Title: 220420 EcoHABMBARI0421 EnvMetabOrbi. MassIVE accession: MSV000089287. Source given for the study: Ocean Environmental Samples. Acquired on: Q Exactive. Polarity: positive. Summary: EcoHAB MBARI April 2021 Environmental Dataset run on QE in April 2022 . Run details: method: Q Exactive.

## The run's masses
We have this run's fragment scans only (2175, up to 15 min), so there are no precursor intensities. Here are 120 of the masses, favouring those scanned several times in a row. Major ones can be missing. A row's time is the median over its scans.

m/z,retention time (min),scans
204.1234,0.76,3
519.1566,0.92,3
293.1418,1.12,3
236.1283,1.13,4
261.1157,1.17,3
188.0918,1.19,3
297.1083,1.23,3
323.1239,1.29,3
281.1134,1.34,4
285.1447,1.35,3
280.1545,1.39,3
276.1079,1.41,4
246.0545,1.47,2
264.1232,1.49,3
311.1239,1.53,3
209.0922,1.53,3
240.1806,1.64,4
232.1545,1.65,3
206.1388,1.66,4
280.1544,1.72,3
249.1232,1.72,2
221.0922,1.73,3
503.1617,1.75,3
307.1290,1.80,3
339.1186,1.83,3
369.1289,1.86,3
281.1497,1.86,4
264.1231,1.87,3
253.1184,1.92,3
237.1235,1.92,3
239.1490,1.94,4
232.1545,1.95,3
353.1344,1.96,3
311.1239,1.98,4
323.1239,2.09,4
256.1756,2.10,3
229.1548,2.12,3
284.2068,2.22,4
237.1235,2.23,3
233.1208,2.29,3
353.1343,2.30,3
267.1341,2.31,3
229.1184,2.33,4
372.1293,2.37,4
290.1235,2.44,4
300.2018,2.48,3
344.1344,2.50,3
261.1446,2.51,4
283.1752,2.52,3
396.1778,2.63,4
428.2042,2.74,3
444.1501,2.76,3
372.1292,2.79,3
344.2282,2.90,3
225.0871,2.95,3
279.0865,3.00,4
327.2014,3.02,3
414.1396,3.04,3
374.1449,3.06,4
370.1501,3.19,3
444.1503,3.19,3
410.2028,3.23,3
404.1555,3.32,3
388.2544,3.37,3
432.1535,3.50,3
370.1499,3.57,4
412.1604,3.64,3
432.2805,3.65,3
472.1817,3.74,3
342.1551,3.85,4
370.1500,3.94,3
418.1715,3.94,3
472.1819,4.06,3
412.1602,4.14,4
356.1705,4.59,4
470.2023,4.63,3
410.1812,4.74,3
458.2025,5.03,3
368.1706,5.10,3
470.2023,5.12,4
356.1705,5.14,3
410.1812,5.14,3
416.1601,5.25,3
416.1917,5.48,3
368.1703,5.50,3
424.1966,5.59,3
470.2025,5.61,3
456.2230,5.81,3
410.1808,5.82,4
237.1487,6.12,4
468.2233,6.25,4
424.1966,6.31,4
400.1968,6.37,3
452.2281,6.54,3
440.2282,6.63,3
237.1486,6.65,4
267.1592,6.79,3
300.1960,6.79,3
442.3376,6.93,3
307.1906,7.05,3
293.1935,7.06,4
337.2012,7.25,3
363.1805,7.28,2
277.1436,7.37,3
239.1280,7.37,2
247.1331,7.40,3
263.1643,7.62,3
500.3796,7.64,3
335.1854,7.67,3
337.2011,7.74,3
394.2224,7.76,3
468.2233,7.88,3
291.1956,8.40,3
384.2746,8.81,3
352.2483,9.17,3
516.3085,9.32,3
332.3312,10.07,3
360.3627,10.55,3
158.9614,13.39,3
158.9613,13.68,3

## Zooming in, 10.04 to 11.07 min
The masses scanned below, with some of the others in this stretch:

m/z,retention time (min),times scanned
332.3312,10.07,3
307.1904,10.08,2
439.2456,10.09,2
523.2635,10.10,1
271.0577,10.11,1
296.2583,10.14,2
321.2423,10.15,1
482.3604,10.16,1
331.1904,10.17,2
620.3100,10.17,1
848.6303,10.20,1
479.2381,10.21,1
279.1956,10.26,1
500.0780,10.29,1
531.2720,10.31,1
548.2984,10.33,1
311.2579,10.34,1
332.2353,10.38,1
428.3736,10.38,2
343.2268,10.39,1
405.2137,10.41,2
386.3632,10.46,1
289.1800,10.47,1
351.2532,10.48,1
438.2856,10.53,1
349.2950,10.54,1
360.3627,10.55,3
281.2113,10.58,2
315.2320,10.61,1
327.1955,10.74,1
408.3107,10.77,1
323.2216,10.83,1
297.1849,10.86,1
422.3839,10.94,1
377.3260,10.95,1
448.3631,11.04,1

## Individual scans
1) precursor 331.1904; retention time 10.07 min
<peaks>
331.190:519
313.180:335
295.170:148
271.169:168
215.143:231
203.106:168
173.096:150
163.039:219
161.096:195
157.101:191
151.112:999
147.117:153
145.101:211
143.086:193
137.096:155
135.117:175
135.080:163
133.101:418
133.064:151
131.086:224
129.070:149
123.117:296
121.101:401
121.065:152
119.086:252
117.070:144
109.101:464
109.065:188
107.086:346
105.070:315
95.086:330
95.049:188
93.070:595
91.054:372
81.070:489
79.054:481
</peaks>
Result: Ion formula C20H27O4+; adduct and structure open. Confidence 1.00.
Assigned peaks:
m/z 79.054 C6H7+
m/z 81.070 C6H9+
m/z 91.054 C7H7+
m/z 93.070 C7H9+
m/z 95.049 C6H7O+
m/z 95.086 C7H11+
m/z 105.070 C8H9+
m/z 107.086 C8H11+
m/z 109.065 C7H9O+
m/z 109.101 C8H13+
m/z 117.070 C9H9+
m/z 119.086 C9H11+
m/z 121.065 C8H9O+
m/z 121.101 C9H13+
m/z 123.117 C9H15+
m/z 129.070 C10H9+
m/z 131.086 C10H11+
m/z 133.064 C9H9O+
m/z 133.101 C10H13+
m/z 135.080 C9H11O+
m/z 135.117 C10H15+
m/z 137.096 C9H13O+
m/z 143.086 C11H11+
m/z 145.101 C11H13+
m/z 147.117 C11H15+
m/z 151.112 C10H15O+
m/z 157.101 C12H13+
m/z 161.096 C11H13O+
m/z 163.039 C9H7O3+
m/z 173.096 C12H13O+
m/z 203.106 C13H15O2+
m/z 215.143 C15H19O+
m/z 271.169 C18H23O2+
m/z 295.170 C20H23O2+
m/z 313.180 C20H25O3+
m/z 331.190 C20H27O4+ (precursor)

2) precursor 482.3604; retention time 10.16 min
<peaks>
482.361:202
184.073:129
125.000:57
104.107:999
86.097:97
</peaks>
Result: Probably LPC O-16:0, C24H52NO6P, as [M+H]+. Confidence 0.84.
Assigned peaks:
m/z 86.097 C5H12N+
m/z 104.107 C5H14NO+
m/z 125.000 C2H6O4P+
m/z 184.073 C5H15NO4P+
m/z 482.361 C24H53NO6P+ (precursor)

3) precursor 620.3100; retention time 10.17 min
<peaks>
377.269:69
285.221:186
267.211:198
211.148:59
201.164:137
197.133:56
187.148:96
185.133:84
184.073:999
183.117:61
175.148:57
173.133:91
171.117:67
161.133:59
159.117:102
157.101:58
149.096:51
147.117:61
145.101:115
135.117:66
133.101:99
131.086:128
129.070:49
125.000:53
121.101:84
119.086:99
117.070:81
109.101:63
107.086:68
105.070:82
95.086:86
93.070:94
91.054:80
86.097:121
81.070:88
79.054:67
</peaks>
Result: Small ions: 173.133 C13H17+, 171.117 C13H15+, 161.133 C12H17+, 159.117 C12H15+, 157.101 C12H13+, 149.096 C10H13O+, 147.117 C11H15+, 145.101 C11H13+, 135.117 C10H15+, 133.101 C10H13+, 131.086 C10H11+, 121.101 C9H13+, 119.086 C9H11+, 117.070 C9H9+, 109.101 C8H13+, 107.086 C8H11+, 105.070 C8H9+, 95.086 C7H11+, 93.070 C7H9+, 91.054 C7H7+, 86.097 C5H12N+, 81.070 C6H9+, 79.054 C6H7+.

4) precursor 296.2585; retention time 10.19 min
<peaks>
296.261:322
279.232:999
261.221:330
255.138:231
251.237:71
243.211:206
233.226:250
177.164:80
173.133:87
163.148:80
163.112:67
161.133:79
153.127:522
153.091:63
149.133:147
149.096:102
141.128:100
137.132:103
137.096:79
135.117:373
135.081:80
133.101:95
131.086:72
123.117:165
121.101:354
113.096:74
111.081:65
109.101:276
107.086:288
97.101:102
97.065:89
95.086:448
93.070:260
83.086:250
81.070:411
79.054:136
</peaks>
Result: Ion formula C18H34NO2+; adduct and structure open. Confidence 1.00.
Assigned peaks:
m/z 79.054 C6H7+
m/z 81.070 C6H9+
m/z 83.086 C6H11+
m/z 93.070 C7H9+
m/z 95.086 C7H11+
m/z 97.065 C6H9O+
m/z 97.101 C7H13+
m/z 107.086 C8H11+
m/z 109.101 C8H13+
m/z 111.081 C7H11O+
m/z 113.096 C7H13O+
m/z 121.101 C9H13+
m/z 123.117 C9H15+
m/z 131.086 C10H11+
m/z 133.101 C10H13+
m/z 135.081 C9H11O+
m/z 135.117 C10H15+
m/z 137.096 C9H13O+
m/z 137.132 C10H17+
m/z 141.128 C9H17O+
m/z 149.096 C10H13O+
m/z 149.133 C11H17+
m/z 153.091 C9H13O2+
m/z 153.127 C10H17O+
m/z 161.133 C12H17+
m/z 163.148 C12H19+
m/z 177.164 C13H21+
m/z 233.226 C17H29+
m/z 243.211 C18H27+
m/z 251.237 C17H31O+
m/z 261.221 C18H29O+
m/z 279.232 C18H31O2+
m/z 296.261 C18H34NO2+ (precursor)

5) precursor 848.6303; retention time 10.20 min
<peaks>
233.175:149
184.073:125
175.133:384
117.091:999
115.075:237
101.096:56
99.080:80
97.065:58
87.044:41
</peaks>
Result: [M+NH4]+ of C42H86O15, probably CC(O)COC(C)COC(C)COC(C)COC(C)COC(C)COC(C)COC(C)COC(C)COC(C)COC(C)COC(C)COC(C)COC(C)CO. Confidence 0.78. Class: Organooxygen compounds.
Candidates for C42H86O15 [M+NH4]+, with the chance of each:
CC(O)COC(C)COC(C)COC(C)COC(C)COC(C)COC(C)COC(C)COC(C)COC(C)COC(C)COC(C)COC(C)COC(C)CO 78%
something else 22%
Assigned peaks:
m/z 87.044 C4H7O2+
m/z 97.065 C6H9O+
m/z 99.080 C6H11O+
m/z 101.096 C6H13O+
m/z 115.075 C6H11O2+
m/z 117.091 C6H13O2+
m/z 175.133 C9H19O3+
m/z 233.175 C12H25O4+

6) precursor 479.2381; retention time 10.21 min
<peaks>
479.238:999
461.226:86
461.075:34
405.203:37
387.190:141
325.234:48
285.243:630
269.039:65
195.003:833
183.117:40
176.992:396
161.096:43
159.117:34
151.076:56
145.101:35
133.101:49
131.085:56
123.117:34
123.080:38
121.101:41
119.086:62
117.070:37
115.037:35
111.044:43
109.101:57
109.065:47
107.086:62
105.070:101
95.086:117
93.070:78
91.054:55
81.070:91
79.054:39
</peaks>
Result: C20H41NaO9P+; most likely C20H41O9P as [M+Na]+. No structure assigned. Confidence 0.98. Class: Glycerophospholipids.
Assigned peaks:
m/z 79.054 C6H7+
m/z 81.070 C6H9+
m/z 91.054 C7H7+
m/z 93.070 C7H9+
m/z 95.086 C7H11+
m/z 105.070 C8H9+
m/z 107.086 C8H11+
m/z 109.065 C7H9O+
m/z 109.101 C8H13+
m/z 111.044 C6H7O2+
m/z 115.037 C3H8NaO3+
m/z 117.070 C9H9+
m/z 119.086 C9H11+
m/z 121.101 C9H13+
m/z 123.080 C8H11O+
m/z 123.117 C9H15+
m/z 131.085 C10H11+
m/z 133.101 C10H13+
m/z 145.101 C11H13+
m/z 151.076 C9H11O2+
m/z 159.117 C12H15+
m/z 161.096 C11H13O+
m/z 176.992 C3H7NaO5P+
m/z 183.117 C14H15+
m/z 195.003 C3H9NaO6P+
m/z 269.039 C6H15NaO8P+
m/z 285.243 C17H33O3+
m/z 387.190 C17H33NaO6P+
m/z 405.203 C17H35NaO7P+
m/z 479.238 C20H41NaO9P+ (precursor)

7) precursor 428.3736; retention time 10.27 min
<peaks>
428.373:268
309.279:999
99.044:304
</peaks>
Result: Ion formula C25H50NO4+; adduct and structure open. Confidence 0.91.
Assigned peaks:
m/z 99.044 C5H7O2+
m/z 309.279 C20H37O2+
m/z 428.373 C25H50NO4+ (precursor)

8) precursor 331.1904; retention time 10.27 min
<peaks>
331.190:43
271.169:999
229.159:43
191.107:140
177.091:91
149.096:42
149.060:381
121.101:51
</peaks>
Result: C20H27O4+; most likely C20H26O4 as [M+H]+. No structure assigned. Confidence 0.84.
Assigned peaks:
m/z 121.101 C9H13+
m/z 149.060 C9H9O2+
m/z 149.096 C10H13O+
m/z 177.091 C11H13O2+
m/z 191.107 C12H15O2+
m/z 229.159 C16H21O+
m/z 271.169 C18H23O2+
m/z 331.190 C20H27O4+ (precursor)

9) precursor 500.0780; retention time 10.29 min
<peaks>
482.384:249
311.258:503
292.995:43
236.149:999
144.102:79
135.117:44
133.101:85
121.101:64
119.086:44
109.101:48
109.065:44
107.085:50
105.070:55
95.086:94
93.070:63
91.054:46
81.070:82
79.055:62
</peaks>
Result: Small ions: 144.102 C7H14NO2+, 133.101 C10H13+, 121.101 C9H13+, 107.085 C8H11+, 105.070 C8H9+, 95.086 C7H11+, 93.070 C7H9+, 81.070 C6H9+, 79.055 C6H7+.

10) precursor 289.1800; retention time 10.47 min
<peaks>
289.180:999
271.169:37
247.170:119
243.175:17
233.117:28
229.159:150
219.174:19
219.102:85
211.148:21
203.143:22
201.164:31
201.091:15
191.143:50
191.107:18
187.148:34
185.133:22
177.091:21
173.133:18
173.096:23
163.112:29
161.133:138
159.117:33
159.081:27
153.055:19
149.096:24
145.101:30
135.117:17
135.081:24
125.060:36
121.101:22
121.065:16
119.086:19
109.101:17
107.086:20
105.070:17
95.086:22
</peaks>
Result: Ion formula C18H25O3+; adduct and structure open. Confidence 1.00.
Assigned peaks:
m/z 95.086 C7H11+
m/z 105.070 C8H9+
m/z 107.086 C8H11+
m/z 109.101 C8H13+
m/z 119.086 C9H11+
m/z 121.065 C8H9O+
m/z 121.101 C9H13+
m/z 125.060 C7H9O2+
m/z 135.081 C9H11O+
m/z 135.117 C10H15+
m/z 145.101 C11H13+
m/z 149.096 C10H13O+
m/z 153.055 C8H9O3+
m/z 159.081 C11H11O+
m/z 159.117 C12H15+
m/z 161.133 C12H17+
m/z 163.112 C11H15O+
m/z 173.096 C12H13O+
m/z 173.133 C13H17+
m/z 177.091 C11H13O2+
m/z 185.133 C14H17+
m/z 187.148 C14H19+
m/z 191.107 C12H15O2+
m/z 191.143 C13H19O+
m/z 201.091 C13H13O2+
m/z 201.164 C15H21+
m/z 203.143 C14H19O+
m/z 211.148 C16H19+
m/z 219.102 C13H15O3+
m/z 219.174 C15H23O+
m/z 229.159 C16H21O+
m/z 233.117 C14H17O3+
m/z 243.175 C17H23O+
m/z 247.170 C16H23O2+
m/z 271.169 C18H23O2+
m/z 289.180 C18H25O3+ (precursor)

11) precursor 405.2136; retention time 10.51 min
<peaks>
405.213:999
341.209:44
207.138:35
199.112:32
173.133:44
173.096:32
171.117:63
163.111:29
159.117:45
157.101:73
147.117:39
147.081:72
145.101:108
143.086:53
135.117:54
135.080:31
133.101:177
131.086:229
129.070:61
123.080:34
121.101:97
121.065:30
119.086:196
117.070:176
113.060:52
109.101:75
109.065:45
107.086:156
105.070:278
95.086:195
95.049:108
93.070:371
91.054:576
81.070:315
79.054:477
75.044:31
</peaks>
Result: C19H33O9+ fits the precursor's mass; [M+H]+ of C19H32O9. Structure not assigned.
Assigned peaks:
m/z 75.044 C3H7O2+
m/z 79.054 C6H7+
m/z 81.070 C6H9+
m/z 91.054 C7H7+
m/z 93.070 C7H9+
m/z 95.049 C6H7O+
m/z 95.086 C7H11+
m/z 105.070 C8H9+
m/z 107.086 C8H11+
m/z 109.065 C7H9O+
m/z 109.101 C8H13+
m/z 113.060 C6H9O2+
m/z 117.070 C9H9+
m/z 119.086 C9H11+
m/z 121.065 C8H9O+
m/z 121.101 C9H13+
m/z 123.080 C8H11O+
m/z 129.070 C10H9+
m/z 131.086 C10H11+
m/z 133.101 C10H13+
m/z 135.080 C9H11O+
m/z 135.117 C10H15+
m/z 143.086 C11H11+
m/z 145.101 C11H13+
m/z 147.081 C10H11O+
m/z 147.117 C11H15+
m/z 157.101 C12H13+
m/z 159.117 C12H15+
m/z 163.111 C11H15O+
m/z 171.117 C13H15+
m/z 173.096 C12H13O+
m/z 173.133 C13H17+
m/z 199.112 C14H15O+
m/z 207.138 C13H19O2+
m/z 405.213 C19H33O9+ (precursor)

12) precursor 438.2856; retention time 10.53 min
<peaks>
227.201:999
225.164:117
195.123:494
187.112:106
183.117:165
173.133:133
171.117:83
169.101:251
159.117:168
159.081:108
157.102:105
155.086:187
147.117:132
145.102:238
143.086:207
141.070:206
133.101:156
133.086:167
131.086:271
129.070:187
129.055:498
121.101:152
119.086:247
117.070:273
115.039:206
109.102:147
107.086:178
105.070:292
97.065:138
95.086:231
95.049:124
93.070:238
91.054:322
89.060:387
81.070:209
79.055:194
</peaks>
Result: C24H40NO6+; most likely C24H36O6 as [M+NH4]+. No structure assigned. Confidence 0.80.
Assigned peaks:
m/z 79.055 C6H7+
m/z 81.070 C6H9+
m/z 91.054 C7H7+
m/z 93.070 C7H9+
m/z 95.049 C6H7O+
m/z 95.086 C7H11+
m/z 97.065 C6H9O+
m/z 105.070 C8H9+
m/z 107.086 C8H11+
m/z 109.102 C8H13+
m/z 115.039 C5H7O3+
m/z 117.070 C9H9+
m/z 119.086 C9H11+
m/z 121.101 C9H13+
m/z 129.055 C6H9O3+
m/z 129.070 C10H9+
m/z 131.086 C10H11+
m/z 133.101 C10H13+
m/z 141.070 C11H9+
m/z 143.086 C11H11+
m/z 145.102 C11H13+
m/z 147.117 C11H15+
m/z 155.086 C12H11+
m/z 157.102 C12H13+
m/z 159.081 C11H11O+
m/z 159.117 C12H15+
m/z 169.101 C13H13+
m/z 171.117 C13H15+
m/z 173.133 C13H17+
m/z 183.117 C14H15+
m/z 187.112 C13H15O+
m/z 195.123 C8H19O5+
m/z 225.164 C17H21+
m/z 227.201 C14H27O2+

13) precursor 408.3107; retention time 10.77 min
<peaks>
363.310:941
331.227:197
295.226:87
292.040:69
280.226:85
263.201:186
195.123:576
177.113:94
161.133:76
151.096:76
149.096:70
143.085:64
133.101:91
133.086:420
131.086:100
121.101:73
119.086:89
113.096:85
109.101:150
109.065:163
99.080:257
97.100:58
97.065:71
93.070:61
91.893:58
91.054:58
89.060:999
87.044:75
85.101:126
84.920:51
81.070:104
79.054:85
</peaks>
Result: Tentative composition C24H42NO4+. Confidence 0.57.
Assigned peaks:
m/z 79.054 C6H7+
m/z 81.070 C6H9+
m/z 85.101 C6H13+
m/z 87.044 C4H7O2+
m/z 91.054 C7H7+
m/z 93.070 C7H9+
m/z 97.065 C6H9O+
m/z 99.080 C6H11O+
m/z 109.065 C7H9O+
m/z 109.101 C8H13+
m/z 113.096 C7H13O+
m/z 119.086 C9H11+
m/z 121.101 C9H13+
m/z 131.086 C10H11+
m/z 133.101 C10H13+
m/z 143.085 C11H11+
m/z 149.096 C10H13O+
m/z 151.096 C6H15O4+
m/z 161.133 C12H17+
m/z 263.201 C17H27O2+
m/z 331.227 C21H31O3+

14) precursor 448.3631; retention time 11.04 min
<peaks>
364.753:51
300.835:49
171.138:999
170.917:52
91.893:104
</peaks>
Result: Tentative composition C24H50NO6+. Confidence 0.62.
Assigned peaks:
m/z 171.138 C10H19O2+

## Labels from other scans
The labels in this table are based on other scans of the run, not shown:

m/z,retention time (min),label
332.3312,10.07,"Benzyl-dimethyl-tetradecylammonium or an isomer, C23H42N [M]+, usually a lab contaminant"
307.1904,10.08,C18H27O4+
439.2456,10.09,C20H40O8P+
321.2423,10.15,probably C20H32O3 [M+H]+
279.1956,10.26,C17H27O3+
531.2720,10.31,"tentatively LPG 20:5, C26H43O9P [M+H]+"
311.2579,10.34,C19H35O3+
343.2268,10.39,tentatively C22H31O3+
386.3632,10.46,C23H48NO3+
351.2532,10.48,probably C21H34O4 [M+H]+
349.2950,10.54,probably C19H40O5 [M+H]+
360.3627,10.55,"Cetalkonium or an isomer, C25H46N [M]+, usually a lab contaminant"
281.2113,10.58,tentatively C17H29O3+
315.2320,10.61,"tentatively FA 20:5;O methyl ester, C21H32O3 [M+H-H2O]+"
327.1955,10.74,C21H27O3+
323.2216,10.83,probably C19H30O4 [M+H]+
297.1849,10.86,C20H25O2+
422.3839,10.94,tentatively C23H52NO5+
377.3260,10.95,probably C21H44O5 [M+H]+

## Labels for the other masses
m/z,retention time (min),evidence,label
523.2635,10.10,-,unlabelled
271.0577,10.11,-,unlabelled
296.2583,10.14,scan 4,C18H34NO2+
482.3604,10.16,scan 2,"likely LPC O-16:0, C24H52NO6P [M+H]+"
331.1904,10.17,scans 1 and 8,probably C20H26O4 [M+H]+
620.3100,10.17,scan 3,unlabelled
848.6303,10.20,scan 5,"likely CC(O)COC(C)COC(C)COC(C)COC(C)COC(C)COC(C)COC(C)COC(C)COC(C)COC(C)COC(C)COC(C)COC(C)CO, C42H86O15 [M+NH4]+, usually a lab contaminant"
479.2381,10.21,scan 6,probably C20H41O9P [M+Na]+
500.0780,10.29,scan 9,unlabelled
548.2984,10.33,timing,probably [M+NH4]+ of the molecule that gives 531.2720 (tentatively LPG 20:5)
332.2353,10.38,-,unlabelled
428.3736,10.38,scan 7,C25H50NO4+
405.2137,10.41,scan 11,probably C19H32O9 [M+H]+
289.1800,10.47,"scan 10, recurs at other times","C18H25O3+ (perhaps background, or a peak's tail)"
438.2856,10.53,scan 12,probably C24H36O6 [M+NH4]+
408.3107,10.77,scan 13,tentatively C24H42NO4+
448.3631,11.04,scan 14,tentatively C24H50NO6+

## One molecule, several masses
- At 10.31 min, 2 masses probably come from one molecule, tentatively LPG 20:5 (C26H43O9P): 531.2720 [M+H]+ and 548.2984 [M+NH4]+.